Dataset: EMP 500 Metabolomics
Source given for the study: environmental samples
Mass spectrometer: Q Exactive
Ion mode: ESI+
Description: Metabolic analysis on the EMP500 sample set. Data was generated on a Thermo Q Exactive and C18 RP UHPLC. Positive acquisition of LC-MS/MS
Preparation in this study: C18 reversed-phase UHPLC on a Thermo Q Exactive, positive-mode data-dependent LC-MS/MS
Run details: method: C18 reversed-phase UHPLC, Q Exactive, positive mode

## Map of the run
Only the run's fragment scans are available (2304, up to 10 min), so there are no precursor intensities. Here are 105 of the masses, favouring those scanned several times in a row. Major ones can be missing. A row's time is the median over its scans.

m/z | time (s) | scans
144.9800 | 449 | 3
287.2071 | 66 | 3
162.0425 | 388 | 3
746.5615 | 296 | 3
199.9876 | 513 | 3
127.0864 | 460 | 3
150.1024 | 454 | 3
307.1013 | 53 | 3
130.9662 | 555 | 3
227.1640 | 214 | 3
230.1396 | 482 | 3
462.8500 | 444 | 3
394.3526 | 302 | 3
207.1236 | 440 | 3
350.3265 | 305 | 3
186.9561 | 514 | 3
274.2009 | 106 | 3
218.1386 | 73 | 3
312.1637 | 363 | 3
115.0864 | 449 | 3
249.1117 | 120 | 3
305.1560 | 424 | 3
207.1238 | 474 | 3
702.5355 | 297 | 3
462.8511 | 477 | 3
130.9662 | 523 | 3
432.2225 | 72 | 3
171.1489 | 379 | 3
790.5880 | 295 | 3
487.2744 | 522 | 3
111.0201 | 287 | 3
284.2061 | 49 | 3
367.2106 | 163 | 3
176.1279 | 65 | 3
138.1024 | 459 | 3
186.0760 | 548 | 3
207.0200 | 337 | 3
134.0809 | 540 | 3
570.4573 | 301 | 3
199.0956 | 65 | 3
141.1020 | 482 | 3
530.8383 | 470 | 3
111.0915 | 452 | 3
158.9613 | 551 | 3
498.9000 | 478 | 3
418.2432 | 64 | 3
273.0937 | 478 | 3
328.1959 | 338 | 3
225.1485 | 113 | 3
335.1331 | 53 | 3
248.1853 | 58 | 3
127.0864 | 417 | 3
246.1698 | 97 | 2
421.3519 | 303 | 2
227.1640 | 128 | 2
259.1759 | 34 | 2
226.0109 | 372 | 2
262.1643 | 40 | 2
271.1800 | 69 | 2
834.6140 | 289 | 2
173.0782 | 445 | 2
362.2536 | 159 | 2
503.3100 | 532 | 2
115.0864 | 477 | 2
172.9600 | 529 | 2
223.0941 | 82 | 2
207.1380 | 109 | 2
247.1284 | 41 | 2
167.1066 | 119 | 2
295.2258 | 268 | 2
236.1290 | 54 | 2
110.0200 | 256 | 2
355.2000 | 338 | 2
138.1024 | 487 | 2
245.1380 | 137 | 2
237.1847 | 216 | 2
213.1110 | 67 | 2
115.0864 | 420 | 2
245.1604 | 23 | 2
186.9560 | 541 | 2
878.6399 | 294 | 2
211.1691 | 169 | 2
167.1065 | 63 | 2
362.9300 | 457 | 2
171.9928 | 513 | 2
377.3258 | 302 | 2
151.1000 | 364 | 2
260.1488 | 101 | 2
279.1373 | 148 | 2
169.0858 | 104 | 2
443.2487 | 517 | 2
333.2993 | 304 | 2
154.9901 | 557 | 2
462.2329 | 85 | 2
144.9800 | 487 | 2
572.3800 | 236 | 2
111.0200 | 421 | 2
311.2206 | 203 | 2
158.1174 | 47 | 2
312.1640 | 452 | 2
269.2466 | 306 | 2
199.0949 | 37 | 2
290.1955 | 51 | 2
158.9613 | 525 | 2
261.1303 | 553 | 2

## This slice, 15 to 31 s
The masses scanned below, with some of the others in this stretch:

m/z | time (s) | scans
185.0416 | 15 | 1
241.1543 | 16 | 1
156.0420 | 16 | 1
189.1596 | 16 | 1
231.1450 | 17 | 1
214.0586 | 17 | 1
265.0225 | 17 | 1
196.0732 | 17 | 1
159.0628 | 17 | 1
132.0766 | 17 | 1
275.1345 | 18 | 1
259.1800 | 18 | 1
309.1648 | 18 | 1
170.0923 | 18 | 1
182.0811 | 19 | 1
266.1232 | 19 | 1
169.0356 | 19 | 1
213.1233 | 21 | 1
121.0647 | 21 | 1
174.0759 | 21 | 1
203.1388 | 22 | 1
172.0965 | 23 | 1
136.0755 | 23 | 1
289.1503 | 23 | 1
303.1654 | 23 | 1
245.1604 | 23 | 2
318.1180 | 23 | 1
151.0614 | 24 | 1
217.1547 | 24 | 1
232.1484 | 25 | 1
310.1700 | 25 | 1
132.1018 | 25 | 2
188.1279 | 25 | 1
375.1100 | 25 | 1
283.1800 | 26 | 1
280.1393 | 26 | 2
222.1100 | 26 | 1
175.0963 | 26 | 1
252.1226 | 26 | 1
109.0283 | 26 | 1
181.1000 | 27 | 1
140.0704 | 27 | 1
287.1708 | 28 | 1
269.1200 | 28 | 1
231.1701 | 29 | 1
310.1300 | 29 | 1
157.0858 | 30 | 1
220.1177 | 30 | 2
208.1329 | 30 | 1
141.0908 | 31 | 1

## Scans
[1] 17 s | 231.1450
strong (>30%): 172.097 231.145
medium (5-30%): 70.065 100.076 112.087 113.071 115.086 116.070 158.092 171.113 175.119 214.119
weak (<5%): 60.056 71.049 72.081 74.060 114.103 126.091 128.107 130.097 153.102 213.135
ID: Ion C9H19N4O3+, likely [M+H]+ of C9H18N4O3; structure open. Likely class: Carboxylic acids and derivatives.
Peaks:
- 70.065 C4H8N+
- 71.049 C4H7O+
- 72.081 C4H10N+
- 74.060 C3H8NO+
- 100.076 C5H10NO+
- 112.087 C5H10N3+
- 113.071 C5H9N2O+
- 114.103 C5H12N3+
- 115.086 C5H11N2O+
- 116.070 C5H10NO2+
- 126.091 C7H12NO+
- 128.107 C7H14NO+
- 130.097 C5H12N3O+
- 153.102 C8H13N2O+ (CH6N2O2 lost)
- 158.092 C6H12N3O2+ (C3H7NO lost)
- 171.113 C8H15N2O2+ (CH4N2O lost)
- 172.097 C8H14NO3+ (CH5N3 lost)
- 175.119 C6H15N4O2+ (C3H4O lost)
- 213.135 C9H17N4O2+ (H2O lost)
- 214.119 C9H16N3O3+ (NH3 lost)
- 231.145 C9H19N4O3+ precursor

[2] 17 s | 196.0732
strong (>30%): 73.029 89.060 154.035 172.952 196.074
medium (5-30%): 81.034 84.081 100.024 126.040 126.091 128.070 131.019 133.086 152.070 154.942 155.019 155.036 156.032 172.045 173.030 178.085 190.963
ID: By mass alone: 128.070 C6H10NO2+, 89.060 C4H9O2+, 84.081 C5H10N+, 81.034 C5H5O+, 73.029 C3H5O2+. Possible markers: 89.060 (polyethylene glycol unit), 84.081 (lysine or pipecolate immonium).

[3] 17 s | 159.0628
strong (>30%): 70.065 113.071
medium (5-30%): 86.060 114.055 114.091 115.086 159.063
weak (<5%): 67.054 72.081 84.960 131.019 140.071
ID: By mass alone: 114.055 C5H8NO2+, 113.071 C5H9N2O+, 86.060 C4H8NO+.

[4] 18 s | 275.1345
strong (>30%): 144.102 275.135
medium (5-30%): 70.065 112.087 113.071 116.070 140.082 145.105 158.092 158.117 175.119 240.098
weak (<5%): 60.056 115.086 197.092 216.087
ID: Likely 5-carbamimidamido-2-(3-carboxypropanoylamino)pentanoic acid, NC(N)=NCCCC(NC(=O)CCC(=O)O)C(=O)O or a close isomer (C10H18N4O5, [M+H]+). Likely class: Carboxylic acids and derivatives.
Peaks:
- 70.065 C4H8N+
- 112.087 C5H10N3+
- 113.071 C5H9N2O+
- 115.086 C5H11N2O+
- 116.070 C5H10NO2+
- 140.082 C6H10N3O+
- 144.102 C7H14NO2+
- 158.092 C6H12N3O2+
- 158.117 C8H16NO2+
- 175.119 C6H15N4O2+
- 197.092 C9H13N2O3+ (CH6N2O2 lost)
- 216.087 C9H14NO5+ (CH5N3 lost)
- 240.098 C10H14N3O4+ (H2O + NH3 lost)
- 275.135 C10H19N4O5+ precursor
Candidates for C10H18N4O5 [M+H]+, with the chance of each:
- 5-carbamimidamido-2-(3-carboxypropanoylamino)pentanoic acid, NC(N)=NCCCC(NC(=O)CCC(=O)O)C(=O)O, p=0.22
- not listed, p=0.78

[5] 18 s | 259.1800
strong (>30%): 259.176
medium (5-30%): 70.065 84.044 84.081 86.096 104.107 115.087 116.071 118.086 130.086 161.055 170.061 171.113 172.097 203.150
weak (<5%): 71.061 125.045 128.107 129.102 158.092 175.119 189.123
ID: By mass alone: 129.102 C6H13N2O+, 128.107 C7H14NO+, 115.087 C5H11N2O+, 86.096 C5H12N+, 84.081 C5H10N+, 84.044 C4H6NO+, 71.061 C3H7N2+, 70.065 C4H8N+. Possible markers: 86.096 (leucine or isoleucine immonium), 84.081 (lysine or pipecolate immonium), 84.044 (glutamate or glutamine fragment).

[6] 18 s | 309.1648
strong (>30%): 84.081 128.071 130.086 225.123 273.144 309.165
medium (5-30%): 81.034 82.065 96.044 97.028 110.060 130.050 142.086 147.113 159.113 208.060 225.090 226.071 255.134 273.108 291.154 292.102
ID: Formula C12H24N2O7, ion [M+H]+. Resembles fructosyl-lysine (NC(CCCCNCC(=O)C(O)C(O)C(O)CO)C(=O)O) but not peak for peak; possibly an isomer. (Carboxylic acids and derivatives).
Peaks:
- 81.034 C5H5O+
- 82.065 C5H8N+
- 84.081 C5H10N+
- 96.044 C5H6NO+
- 110.060 C6H8NO+
- 128.071 C6H10NO2+
- 130.086 C6H12NO2+
- 147.113 C6H15N2O2+
- 159.113 C7H15N2O2+
- 225.123 C11H17N2O3+
- 255.134 C12H19N2O4+ (3 H2O lost)
- 273.144 C12H21N2O5+ (2 H2O lost)
- 291.154 C12H23N2O6+ (H2O lost)
- 309.165 C12H25N2O7+ precursor

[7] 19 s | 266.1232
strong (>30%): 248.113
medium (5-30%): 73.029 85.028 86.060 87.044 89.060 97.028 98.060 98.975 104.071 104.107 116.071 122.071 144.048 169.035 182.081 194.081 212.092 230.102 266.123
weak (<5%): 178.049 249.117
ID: Ion C10H20NO7+, likely [M+H]+ of C10H19NO7; structure open. Likely class: Carboxylic acids and derivatives.
Peaks:
- 73.029 C3H5O2+
- 85.028 C4H5O2+
- 86.060 C4H8NO+
- 87.044 C4H7O2+
- 89.060 C4H9O2+
- 97.028 C5H5O2+
- 98.060 C5H8NO+
- 104.071 C4H10NO2+
- 104.107 C5H14NO+
- 116.071 C5H10NO2+
- 169.035 C4H9O7+ (C6H11N lost)
- 178.049 C9H8NO3+
- 182.081 C9H12NO3+
- 194.081 C10H12NO3+
- 212.092 C10H14NO4+ (3 H2O lost)
- 230.102 C10H16NO5+ (2 H2O lost)
- 248.113 C10H18NO6+ (H2O lost)
- 266.123 C10H20NO7+ precursor
Candidates for C10H19NO7 [M+H]+, with the chance of each:
- 1-[(3-carboxypropyl)amino]-1-deoxy-fructofuranose, O=C(O)CCCNCC1(O)OC(CO)C(O)C1O, p=0.30
- O=C(O)CCCNCC1(O)OCC(O)C(O)C1O, p=0.09
- O=C(O)CCCNC1C(O)OC(CO)C(O)C1O, p=0.06
- O=C(O)CCCNCC(=O)C(O)C(O)C(O)CO, p=0.04
- O=C(O)CCCNCC1OC(O)(CO)C(O)C1O, p=0.03
- not listed, p=0.48

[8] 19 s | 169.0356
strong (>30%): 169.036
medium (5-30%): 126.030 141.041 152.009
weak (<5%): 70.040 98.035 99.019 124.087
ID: C5H4N4O3, seen as [M+H]+. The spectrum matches Uric acid, O=c1[nH]c(=O)c2[nH]c(=O)[nH]c2[nH]1 (MSI level 2). Belongs to Imidazopyrimidines.
Peaks:
- 98.035 C3H4N3O+ (C2HNO2 lost)
- 99.019 C3H3N2O2+ (C2H2N2O lost)
- 126.030 C4H4N3O2+ (HNCO lost)
- 141.041 C4H5N4O2+ (CO lost)
- 169.036 C5H5N4O3+ precursor

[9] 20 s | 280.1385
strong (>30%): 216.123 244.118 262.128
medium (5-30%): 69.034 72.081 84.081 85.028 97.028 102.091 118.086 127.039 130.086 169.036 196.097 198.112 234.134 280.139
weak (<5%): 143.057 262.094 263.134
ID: Level 3: related to the [M+H]+ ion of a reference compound, CC(C)(C)C(N)C(=O)OCC(=O)C(O)C(O)C(O)CO, with -CH2 (-14.0157 Da). So [M+H]+ of C11H21NO7. The scaffold is a hypothesis.
Peaks:
- 72.081 C4H10N+
- 84.081 C5H10N+
- 85.028 C4H5O2+
- 97.028 C5H5O2+
- 102.091 C5H12NO+
- 118.086 C5H12NO2+
- 130.086 C6H12NO2+
- 196.097 C10H14NO3+
- 198.112 C10H16NO3+
- 216.123 C10H18NO4+ (CH2O2 + H2O lost)
- 234.134 C10H20NO5+ (CH2O2 lost)
- 244.118 C11H18NO5+ (2 H2O lost)
- 262.128 C11H20NO6+ (H2O lost)
- 280.139 C11H22NO7+ precursor

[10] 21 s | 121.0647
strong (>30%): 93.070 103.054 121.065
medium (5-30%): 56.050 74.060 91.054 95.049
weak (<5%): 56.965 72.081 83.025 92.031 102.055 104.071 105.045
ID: The ion is C8H9O+.
Peaks:
- 91.054 C7H7+ (CH2O lost)
- 93.070 C7H9+ (CO lost)
- 95.049 C6H7O+ (C2H2 lost)
- 103.054 C8H7+ (H2O lost)
- 121.065 C8H9O+ precursor

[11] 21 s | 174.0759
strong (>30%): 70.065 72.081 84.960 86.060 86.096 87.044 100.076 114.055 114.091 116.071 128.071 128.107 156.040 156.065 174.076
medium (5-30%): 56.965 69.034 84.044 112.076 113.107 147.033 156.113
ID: Ion C7H12NO4+, likely [M+H]+ of C7H11NO4; structure open.
Peaks:
- 69.034 C4H5O+
- 70.065 C4H8N+
- 72.081 C4H10N+
- 84.044 C4H6NO+ (C3H6O3 lost)
- 86.060 C4H8NO+ (C3H4O3 lost)
- 86.096 C5H12N+ (C2O4 lost)
- 87.044 C4H7O2+ (C3H5NO2 lost)
- 100.076 C5H10NO+ (C2H2O3 lost)
- 112.076 C6H10NO+ (CH2O3 lost)
- 114.055 C5H8NO2+ (C2H4O2 lost)
- 116.071 C5H10NO2+ (C2H2O2 lost)
- 128.071 C6H10NO2+ (CH2O2 lost)
- 156.065 C7H10NO3+ (H2O lost)
- 174.076 C7H12NO4+ precursor
Candidates for C7H11NO4 [M+H]+, with the chance of each:
- CC(=O)C(=O)NCCCC(=O)O (in silico), p=0.19
- not listed, p=0.81

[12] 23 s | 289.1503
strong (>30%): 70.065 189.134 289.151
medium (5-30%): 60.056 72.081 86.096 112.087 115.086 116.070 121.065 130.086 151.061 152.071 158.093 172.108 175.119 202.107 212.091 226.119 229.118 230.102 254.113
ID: Ion C11H21N4O5+, likely [M+H]+ of C11H20N4O5; structure open. Likely class: Carboxylic acids and derivatives.
Peaks:
- 70.065 C4H8N+
- 72.081 C4H10N+
- 86.096 C5H12N+
- 112.087 C5H10N3+
- 115.086 C5H11N2O+
- 116.070 C5H10NO2+
- 121.065 C8H9O+
- 130.086 C6H12NO2+
- 151.061 C6H7N4O+
- 152.071 C8H10NO2+
- 158.093 C6H12N3O2+
- 172.108 C7H14N3O2+
- 175.119 C6H15N4O2+
- 189.134 C7H17N4O2+
- 202.107 C9H16NO4+ (C2H5N3O lost)
- 212.091 C10H14NO4+ (CH7N3O lost)
- 226.119 C10H16N3O3+ (CH5NO2 lost)
- 229.118 C10H17N2O4+ (CH4N2O lost)
- 230.102 C10H16NO5+ (CH5N3 lost)
- 254.113 C11H16N3O4+ (H2O + NH3 lost)
- 289.151 C11H21N4O5+ precursor

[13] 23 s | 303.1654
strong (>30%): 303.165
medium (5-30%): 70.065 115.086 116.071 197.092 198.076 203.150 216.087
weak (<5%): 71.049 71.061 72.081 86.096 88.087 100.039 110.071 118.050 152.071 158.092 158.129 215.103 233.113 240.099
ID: Ion C12H23N4O5+, likely [M+H]+ of C12H22N4O5; structure open. Likely class: Carboxylic acids and derivatives.
Peaks:
- 70.065 C4H8N+
- 71.049 C4H7O+
- 71.061 C3H7N2+
- 72.081 C4H10N+
- 86.096 C5H12N+
- 88.087 C3H10N3+
- 100.039 C4H6NO2+
- 110.071 C5H8N3+
- 115.086 C5H11N2O+
- 116.071 C5H10NO2+
- 118.050 C4H8NO3+
- 152.071 C8H10NO2+
- 158.092 C6H12N3O2+
- 158.129 C7H16N3O+
- 197.092 C9H13N2O3+
- 198.076 C9H12NO4+
- 203.150 C8H19N4O2+
- 215.103 C9H15N2O4+ (C3H8N2O lost)
- 216.087 C9H14NO5+ (C3H9N3 lost)
- 233.113 C9H17N2O5+ (C3H6N2 lost)
- 240.099 C10H14N3O4+
- 303.165 C12H23N4O5+ precursor
Candidates for C12H22N4O5 [M+H]+, with the chance of each:
- CN(C)C(=N)NCCCC(NC(=O)CCC(=O)O)C(=O)O (in silico), p=0.24
- not listed, p=0.76

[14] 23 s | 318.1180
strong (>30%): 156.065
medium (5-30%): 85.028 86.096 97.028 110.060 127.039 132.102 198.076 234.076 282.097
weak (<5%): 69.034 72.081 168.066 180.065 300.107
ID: The ion is C13H20NO8+.
Peaks:
- 69.034 C4H5O+
- 72.081 C4H10N+
- 85.028 C4H5O2+
- 86.096 C5H12N+
- 97.028 C5H5O2+
- 110.060 C6H8NO+
- 127.039 C6H7O3+
- 132.102 C6H14NO2+
- 156.065 C7H10NO3+
- 168.066 C8H10NO3+
- 180.065 C9H10NO3+
- 198.076 C9H12NO4+
- 234.076 C12H12NO4+
- 282.097 C13H16NO6+ (2 H2O lost)
- 300.107 C13H18NO7+ (H2O lost)

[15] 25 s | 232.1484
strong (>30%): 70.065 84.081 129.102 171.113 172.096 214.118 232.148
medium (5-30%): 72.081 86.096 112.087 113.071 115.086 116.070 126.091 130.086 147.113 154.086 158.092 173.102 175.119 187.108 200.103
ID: By mass alone: 126.091 C7H12NO+, 115.086 C5H11N2O+, 113.071 C5H9N2O+, 86.096 C5H12N+, 84.081 C5H10N+, 72.081 C4H10N+, 70.065 C4H8N+. Possible markers: 86.096 (leucine or isoleucine immonium), 84.081 (lysine or pipecolate immonium), 70.065 (proline immonium).

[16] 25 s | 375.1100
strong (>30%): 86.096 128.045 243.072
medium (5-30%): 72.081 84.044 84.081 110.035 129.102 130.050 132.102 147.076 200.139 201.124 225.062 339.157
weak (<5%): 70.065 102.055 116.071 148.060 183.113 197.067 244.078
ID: By mass alone: 147.076 C5H11N2O3+, 132.102 C6H14NO2+, 130.050 C5H8NO3+, 129.102 C6H13N2O+, 110.035 C4H4N3O+, 86.096 C5H12N+, 84.081 C5H10N+, 84.044 C4H6NO+, 72.081 C4H10N+. Possible markers: 86.096 (leucine or isoleucine immonium).

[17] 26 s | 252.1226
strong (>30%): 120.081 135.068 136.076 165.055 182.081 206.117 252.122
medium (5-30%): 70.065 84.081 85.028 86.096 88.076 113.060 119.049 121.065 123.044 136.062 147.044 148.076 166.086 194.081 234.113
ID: Ion C13H18NO4+, likely [M+H]+ of C13H17NO4; structure open. Likely class: Carboxylic acids and derivatives.
Peaks:
- 70.065 C4H8N+
- 84.081 C5H10N+
- 85.028 C4H5O2+
- 86.096 C5H12N+
- 88.076 C4H10NO+
- 113.060 C6H9O2+
- 119.049 C8H7O+
- 120.081 C8H10N+
- 121.065 C8H9O+
- 123.044 C7H7O2+
- 135.068 C8H9NO+•
- 136.076 C8H10NO+
- 147.044 C9H7O2+
- 148.076 C9H10NO+
- 165.055 C9H9O3+ (C4H9NO lost)
- 166.086 C9H12NO2+ (C4H6O2 lost)
- 182.081 C9H12NO3+ (C4H6O lost)
- 194.081 C10H12NO3+ (C3H6O lost)
- 206.117 C12H16NO2+ (CH2O2 lost)
- 234.113 C13H16NO3+ (H2O lost)
- 252.122 C13H18NO4+ precursor
Candidates for C13H17NO4 [M+H]+, with the chance of each:
- N-(3-Oxobutyl)-tyrosine, CC(=O)CCNC(Cc1ccc(O)cc1)C(=O)O, p=0.16
- CC(C)C(=O)NC(Cc1ccc(O)cc1)C(=O)O, p=0.11
- Tyr-C4:0, CCCC(=O)NC(Cc1ccc(O)cc1)C(=O)O, p=0.10
- 3-(4-hydroxyphenyl)-2-(4-oxobutylamino)propanoic acid, O=CCCCNC(Cc1ccc(O)cc1)C(=O)O, p=0.05
- not listed, p=0.58

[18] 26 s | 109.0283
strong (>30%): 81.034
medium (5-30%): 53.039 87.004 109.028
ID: The ion is C6H5O2+.
Peaks:
- 53.039 C4H5+ (C2O2 lost)
- 81.034 C5H5O+ (CO lost)
- 109.028 C6H5O2+ precursor
Candidates, with the chance of each:
- 1,4-benzoquinone, O=C1C=CC(=O)C=C1 as [M+H]+, p=0.27
- 5-Hydroxymethyl-2-furancarboxaldehyde, O=Cc1ccc(CO)o1 as [M+H-H2O]+, p=0.10
- 1,2-Benzoquinone, O=C1C=CC=CC1=O as [M+H]+, p=0.06
- not listed, p=0.57

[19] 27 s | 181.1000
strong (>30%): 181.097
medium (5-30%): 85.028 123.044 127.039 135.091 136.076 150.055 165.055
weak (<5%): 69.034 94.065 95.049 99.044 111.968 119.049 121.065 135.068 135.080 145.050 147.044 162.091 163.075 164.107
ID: No confident match or formula.

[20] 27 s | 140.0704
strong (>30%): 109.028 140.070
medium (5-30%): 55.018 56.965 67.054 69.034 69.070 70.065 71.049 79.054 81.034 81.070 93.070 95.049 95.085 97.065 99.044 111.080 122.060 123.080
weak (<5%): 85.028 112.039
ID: The ion is C7H10NO2+. Possibly formed in the source.
Peaks:
- 55.018 C3H3O+ (C4H7NO lost)
- 67.054 C5H7+ (C2H3NO2 lost)
- 69.034 C4H5O+ (C3H5NO lost)
- 69.070 C5H9+ (C2HNO2 lost)
- 70.065 C4H8N+ (C3H2O2 lost)
- 71.049 C4H7O+ (C3H3NO lost)
- 79.054 C6H7+ (CH3NO2 lost)
- 81.034 C5H5O+ (C2H5NO lost)
- 81.070 C6H9+ (CHNO2 lost)
- 85.028 C4H5O2+ (C3H5N lost)
- 95.049 C6H7O+ (CH3NO lost)
- 97.065 C6H9O+ (HNCO lost)
- 99.044 C5H7O2+ (C2H3N lost)
- 109.028 C6H5O2+ (CH5N lost)
- 112.039 C5H6NO2+ (C2H4 lost)
- 122.060 C7H8NO+ (H2O lost)
- 140.070 C7H10NO2+ precursor

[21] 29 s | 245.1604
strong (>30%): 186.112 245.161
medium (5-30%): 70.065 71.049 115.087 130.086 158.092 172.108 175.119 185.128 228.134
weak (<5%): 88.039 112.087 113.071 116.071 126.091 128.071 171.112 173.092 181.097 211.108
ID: Ion C10H21N4O3+, likely [M+H]+ of C10H20N4O3; structure open. Likely class: Carboxylic acids and derivatives.
Peaks:
- 70.065 C4H8N+
- 71.049 C4H7O+
- 88.039 C3H6NO2+
- 112.087 C5H10N3+
- 113.071 C5H9N2O+
- 115.087 C5H11N2O+
- 116.071 C5H10NO2+
- 126.091 C7H12NO+
- 128.071 C6H10NO2+
- 130.086 C6H12NO2+
- 158.092 C6H12N3O2+ (C4H9NO lost)
- 171.112 C8H15N2O2+ (C2H6N2O lost)
- 172.108 C7H14N3O2+ (C3H7NO lost)
- 173.092 C7H13N2O3+ (C3H8N2 lost)
- 175.119 C6H15N4O2+ (C4H6O lost)
- 181.097 C9H13N2O2+
- 185.128 C9H17N2O2+ (CH4N2O lost)
- 186.112 C9H16NO3+ (CH5N3 lost)
- 228.134 C10H18N3O3+ (NH3 lost)
- 245.161 C10H21N4O3+ precursor
Candidates for C10H20N4O3 [M+H]+, with the chance of each:
- CCC(=O)NC(CCCN=C(N)N)C(=O)OC, p=0.05
- C4:0 N-Acyl Arginine, CCCC(=O)NC(CCCNC(=N)N)C(=O)O (in silico), p=0.05
- not listed, p=0.90

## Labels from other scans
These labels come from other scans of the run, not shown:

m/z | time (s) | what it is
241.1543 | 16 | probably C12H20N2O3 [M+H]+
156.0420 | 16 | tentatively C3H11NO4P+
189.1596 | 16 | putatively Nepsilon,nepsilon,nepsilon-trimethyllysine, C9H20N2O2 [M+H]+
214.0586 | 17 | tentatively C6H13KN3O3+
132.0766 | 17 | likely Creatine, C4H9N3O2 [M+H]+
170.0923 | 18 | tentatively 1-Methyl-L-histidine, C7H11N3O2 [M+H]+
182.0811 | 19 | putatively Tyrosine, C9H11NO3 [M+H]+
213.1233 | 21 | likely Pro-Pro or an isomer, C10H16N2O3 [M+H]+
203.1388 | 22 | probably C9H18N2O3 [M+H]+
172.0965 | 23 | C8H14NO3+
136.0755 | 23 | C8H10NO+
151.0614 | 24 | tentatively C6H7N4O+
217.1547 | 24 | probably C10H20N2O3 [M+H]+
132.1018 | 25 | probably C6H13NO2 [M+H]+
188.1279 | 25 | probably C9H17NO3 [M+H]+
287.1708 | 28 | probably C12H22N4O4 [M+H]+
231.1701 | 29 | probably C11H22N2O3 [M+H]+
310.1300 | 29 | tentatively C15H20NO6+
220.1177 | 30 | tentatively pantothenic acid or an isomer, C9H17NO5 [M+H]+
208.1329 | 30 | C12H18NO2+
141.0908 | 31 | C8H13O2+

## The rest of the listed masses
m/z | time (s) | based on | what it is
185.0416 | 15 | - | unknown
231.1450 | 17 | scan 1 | probably C9H18N4O3 [M+H]+
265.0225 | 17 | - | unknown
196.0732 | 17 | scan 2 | unknown
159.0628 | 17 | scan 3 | unknown
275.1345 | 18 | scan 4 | likely 5-carbamimidamido-2-(3-carboxypropanoylamino)pentanoic acid or an isomer, C10H18N4O5 [M+H]+
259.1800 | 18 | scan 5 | unknown
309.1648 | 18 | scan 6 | tentatively fructosyl-lysine or an isomer, C12H24N2O7 [M+H]+
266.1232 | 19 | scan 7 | probably C10H19NO7 [M+H]+
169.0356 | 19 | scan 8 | putatively Uric acid, C5H4N4O3 [M+H]+
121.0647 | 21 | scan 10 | C8H9O+
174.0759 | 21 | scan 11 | probably C7H11NO4 [M+H]+
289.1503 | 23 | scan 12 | probably C11H20N4O5 [M+H]+
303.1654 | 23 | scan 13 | probably C12H22N4O5 [M+H]+
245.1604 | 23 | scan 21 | probably C10H20N4O3 [M+H]+
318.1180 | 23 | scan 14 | C13H20NO8+
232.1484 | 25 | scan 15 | unknown
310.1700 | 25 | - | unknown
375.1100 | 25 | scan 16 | unknown
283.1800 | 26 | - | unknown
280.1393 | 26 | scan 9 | probably C11H21NO7 [M+H]+
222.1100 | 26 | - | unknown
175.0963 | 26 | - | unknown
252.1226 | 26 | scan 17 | probably C13H17NO4 [M+H]+
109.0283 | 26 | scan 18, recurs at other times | C6H5O2+ (perhaps background, or a peak's tail)
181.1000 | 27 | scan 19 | unknown
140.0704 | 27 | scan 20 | C7H10NO2+
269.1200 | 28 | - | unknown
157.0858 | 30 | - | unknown